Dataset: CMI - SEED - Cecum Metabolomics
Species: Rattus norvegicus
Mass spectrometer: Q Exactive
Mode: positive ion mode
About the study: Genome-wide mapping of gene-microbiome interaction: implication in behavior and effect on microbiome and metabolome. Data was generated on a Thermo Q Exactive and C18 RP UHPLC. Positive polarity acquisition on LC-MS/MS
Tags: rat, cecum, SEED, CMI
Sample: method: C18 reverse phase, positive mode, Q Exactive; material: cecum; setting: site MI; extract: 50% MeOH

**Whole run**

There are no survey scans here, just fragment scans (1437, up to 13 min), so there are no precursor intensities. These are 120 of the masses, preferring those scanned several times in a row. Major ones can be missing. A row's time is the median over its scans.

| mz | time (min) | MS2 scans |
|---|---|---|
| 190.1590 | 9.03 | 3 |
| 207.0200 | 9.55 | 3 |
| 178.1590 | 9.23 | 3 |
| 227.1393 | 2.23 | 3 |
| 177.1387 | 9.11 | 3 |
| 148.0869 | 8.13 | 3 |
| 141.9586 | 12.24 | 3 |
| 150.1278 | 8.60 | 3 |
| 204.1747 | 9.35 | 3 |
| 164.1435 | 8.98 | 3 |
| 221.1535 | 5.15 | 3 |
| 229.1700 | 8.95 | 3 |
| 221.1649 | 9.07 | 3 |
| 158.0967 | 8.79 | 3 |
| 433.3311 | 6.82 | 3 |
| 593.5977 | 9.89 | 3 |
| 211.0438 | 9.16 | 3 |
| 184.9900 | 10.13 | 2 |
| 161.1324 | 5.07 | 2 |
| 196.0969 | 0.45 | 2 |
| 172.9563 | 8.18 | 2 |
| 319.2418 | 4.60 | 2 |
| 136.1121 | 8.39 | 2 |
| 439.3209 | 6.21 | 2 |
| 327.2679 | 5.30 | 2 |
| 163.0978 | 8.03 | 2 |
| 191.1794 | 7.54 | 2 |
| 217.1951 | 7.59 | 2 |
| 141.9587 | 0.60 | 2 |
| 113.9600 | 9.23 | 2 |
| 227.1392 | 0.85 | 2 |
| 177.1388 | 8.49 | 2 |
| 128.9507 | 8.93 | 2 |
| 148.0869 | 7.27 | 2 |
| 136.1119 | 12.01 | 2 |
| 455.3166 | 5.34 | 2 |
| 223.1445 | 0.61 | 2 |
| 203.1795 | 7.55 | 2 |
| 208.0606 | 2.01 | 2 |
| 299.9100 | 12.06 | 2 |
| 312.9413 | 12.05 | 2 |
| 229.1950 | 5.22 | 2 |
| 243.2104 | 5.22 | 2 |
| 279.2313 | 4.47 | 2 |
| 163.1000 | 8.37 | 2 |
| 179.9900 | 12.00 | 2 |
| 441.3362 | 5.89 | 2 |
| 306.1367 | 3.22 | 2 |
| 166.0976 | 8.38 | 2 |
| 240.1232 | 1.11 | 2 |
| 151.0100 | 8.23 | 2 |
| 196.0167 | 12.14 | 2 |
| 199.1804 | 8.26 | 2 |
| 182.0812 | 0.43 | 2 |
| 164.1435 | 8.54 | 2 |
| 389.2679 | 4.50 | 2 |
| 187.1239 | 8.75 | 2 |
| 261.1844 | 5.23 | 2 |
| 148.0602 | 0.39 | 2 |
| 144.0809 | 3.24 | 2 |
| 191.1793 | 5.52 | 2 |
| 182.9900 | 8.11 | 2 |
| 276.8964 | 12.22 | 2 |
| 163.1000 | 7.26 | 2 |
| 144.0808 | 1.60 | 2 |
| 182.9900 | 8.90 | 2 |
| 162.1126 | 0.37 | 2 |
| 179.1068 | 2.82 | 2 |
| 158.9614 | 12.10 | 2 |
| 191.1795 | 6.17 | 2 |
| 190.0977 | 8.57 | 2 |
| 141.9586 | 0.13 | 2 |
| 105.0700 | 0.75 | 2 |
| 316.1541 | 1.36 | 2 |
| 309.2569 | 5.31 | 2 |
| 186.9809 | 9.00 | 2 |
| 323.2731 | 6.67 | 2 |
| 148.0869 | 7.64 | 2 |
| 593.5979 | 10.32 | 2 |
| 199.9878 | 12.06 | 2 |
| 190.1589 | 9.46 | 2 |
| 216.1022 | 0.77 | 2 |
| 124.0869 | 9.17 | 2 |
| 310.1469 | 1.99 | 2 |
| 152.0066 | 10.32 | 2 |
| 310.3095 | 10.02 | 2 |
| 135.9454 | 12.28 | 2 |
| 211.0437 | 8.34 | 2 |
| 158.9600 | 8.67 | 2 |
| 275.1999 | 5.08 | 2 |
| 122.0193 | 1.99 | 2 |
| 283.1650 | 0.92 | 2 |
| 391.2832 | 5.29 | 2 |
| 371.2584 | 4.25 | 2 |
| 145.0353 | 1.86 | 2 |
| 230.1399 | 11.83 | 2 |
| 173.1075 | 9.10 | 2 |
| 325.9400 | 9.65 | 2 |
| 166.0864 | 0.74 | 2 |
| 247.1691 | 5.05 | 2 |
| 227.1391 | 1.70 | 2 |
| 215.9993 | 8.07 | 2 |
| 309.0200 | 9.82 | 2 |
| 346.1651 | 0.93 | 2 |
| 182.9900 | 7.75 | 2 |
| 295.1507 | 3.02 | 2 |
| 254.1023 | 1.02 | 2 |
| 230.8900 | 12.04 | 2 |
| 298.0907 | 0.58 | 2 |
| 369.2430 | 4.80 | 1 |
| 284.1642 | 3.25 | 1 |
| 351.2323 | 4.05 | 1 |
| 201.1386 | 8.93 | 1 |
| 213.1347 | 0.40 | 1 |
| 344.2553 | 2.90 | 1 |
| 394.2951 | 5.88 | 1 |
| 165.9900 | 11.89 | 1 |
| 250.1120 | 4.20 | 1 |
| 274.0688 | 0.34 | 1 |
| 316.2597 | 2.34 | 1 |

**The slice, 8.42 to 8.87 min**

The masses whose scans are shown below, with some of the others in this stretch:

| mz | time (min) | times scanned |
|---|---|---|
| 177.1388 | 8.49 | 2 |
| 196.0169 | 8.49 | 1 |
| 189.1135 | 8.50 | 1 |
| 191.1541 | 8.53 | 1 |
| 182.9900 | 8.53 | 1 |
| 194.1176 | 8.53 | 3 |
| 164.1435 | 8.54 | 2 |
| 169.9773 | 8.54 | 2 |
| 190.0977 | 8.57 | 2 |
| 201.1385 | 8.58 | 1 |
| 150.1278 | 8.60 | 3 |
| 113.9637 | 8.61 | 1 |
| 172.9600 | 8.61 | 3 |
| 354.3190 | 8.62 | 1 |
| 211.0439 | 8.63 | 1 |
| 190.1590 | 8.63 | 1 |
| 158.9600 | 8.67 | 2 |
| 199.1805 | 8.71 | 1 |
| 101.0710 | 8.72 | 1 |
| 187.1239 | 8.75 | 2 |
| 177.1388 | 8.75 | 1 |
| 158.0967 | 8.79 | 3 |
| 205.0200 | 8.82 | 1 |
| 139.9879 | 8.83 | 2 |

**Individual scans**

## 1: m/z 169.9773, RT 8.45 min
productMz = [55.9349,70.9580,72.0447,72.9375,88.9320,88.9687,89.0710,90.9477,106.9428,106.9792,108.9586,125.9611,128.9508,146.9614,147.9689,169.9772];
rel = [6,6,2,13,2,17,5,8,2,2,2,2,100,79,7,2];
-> Reads as inorganic or metal-containing ion. (p = 0.80)

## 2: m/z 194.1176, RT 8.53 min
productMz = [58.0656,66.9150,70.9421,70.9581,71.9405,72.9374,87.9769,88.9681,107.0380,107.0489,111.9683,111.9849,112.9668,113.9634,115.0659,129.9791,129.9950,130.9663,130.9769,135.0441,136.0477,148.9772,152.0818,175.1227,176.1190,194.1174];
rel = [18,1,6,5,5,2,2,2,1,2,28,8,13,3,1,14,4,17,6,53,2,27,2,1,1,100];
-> Ion C11H16NO2+, likely [M]+ of C11H16NO2; structure open.

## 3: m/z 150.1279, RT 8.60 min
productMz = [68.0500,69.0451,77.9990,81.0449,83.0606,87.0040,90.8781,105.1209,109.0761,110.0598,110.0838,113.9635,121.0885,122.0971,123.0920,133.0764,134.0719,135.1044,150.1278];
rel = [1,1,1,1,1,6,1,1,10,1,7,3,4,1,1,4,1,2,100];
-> Composition C10H16N+; not identified further. This scan alone may not settle the call.

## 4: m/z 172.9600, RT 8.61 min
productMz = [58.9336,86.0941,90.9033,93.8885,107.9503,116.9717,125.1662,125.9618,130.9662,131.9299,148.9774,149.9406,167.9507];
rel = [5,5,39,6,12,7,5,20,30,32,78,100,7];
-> Reads as inorganic or metal-containing ion. (p = 0.80)

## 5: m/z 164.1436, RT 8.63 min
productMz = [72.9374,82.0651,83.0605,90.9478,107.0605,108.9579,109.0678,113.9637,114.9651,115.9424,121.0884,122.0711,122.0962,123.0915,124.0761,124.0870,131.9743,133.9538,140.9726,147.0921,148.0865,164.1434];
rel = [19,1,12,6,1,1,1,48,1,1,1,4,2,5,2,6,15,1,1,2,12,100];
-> Reads as inorganic or metal-containing ion. This scan alone may not settle the call. (p = 0.78)

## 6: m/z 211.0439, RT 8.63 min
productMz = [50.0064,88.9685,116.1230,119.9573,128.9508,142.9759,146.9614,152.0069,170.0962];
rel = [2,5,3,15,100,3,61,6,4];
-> Reads as inorganic or metal-containing ion. (p = 0.80)

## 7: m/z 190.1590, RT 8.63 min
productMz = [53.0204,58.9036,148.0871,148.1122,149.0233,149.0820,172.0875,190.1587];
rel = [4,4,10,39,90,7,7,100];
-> Composition C13H20N+; not identified further. This scan alone may not settle the call.

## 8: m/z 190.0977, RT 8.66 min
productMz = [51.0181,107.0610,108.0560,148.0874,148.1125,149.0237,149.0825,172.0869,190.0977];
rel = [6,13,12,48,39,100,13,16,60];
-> Ion formula probably C10H12N3O+.

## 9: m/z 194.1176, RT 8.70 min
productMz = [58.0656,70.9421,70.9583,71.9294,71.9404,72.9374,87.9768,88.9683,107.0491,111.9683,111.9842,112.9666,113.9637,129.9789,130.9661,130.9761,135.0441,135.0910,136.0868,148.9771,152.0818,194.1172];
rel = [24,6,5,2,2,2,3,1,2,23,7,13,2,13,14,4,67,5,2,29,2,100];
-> Ion C11H16NO2+, likely [M]+ of C11H16NO2; structure open.

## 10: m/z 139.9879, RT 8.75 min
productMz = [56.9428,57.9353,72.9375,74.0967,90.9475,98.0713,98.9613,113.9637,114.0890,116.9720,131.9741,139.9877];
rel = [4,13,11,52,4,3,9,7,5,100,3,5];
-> Reads as inorganic or metal-containing ion. This scan alone may not settle the call. (p = 0.78)

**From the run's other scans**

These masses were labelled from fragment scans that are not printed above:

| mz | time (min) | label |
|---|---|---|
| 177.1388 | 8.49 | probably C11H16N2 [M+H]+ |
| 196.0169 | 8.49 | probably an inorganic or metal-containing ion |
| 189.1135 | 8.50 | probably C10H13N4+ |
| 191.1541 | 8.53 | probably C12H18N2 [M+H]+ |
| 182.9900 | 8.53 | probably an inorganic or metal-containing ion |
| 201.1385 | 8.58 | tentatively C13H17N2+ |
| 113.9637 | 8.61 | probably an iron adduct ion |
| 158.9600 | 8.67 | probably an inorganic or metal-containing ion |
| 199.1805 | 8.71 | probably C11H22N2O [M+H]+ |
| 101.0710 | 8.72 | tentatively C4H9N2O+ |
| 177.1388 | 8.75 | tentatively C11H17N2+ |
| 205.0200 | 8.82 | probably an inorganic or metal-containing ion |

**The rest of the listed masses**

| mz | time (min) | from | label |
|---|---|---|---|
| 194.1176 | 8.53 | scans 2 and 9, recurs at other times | probably C11H16NO2 [M]+ (perhaps background, or a peak's tail) |
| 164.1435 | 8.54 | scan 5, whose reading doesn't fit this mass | not assigned |
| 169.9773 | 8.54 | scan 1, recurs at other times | probably an inorganic or metal-containing ion (perhaps background, or a peak's tail) |
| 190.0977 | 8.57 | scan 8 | tentatively C10H12N3O+ |
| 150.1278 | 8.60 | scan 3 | probably C10H16N+ |
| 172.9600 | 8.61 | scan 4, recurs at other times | probably an inorganic or metal-containing ion (perhaps background, or a peak's tail) |
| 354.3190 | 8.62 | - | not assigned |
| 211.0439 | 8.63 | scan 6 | probably an inorganic or metal-containing ion |
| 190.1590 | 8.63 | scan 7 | probably C13H20N+ |
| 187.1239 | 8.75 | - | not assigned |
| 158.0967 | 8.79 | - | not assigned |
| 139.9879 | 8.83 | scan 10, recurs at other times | probably an inorganic or metal-containing ion (perhaps background, or a peak's tail) |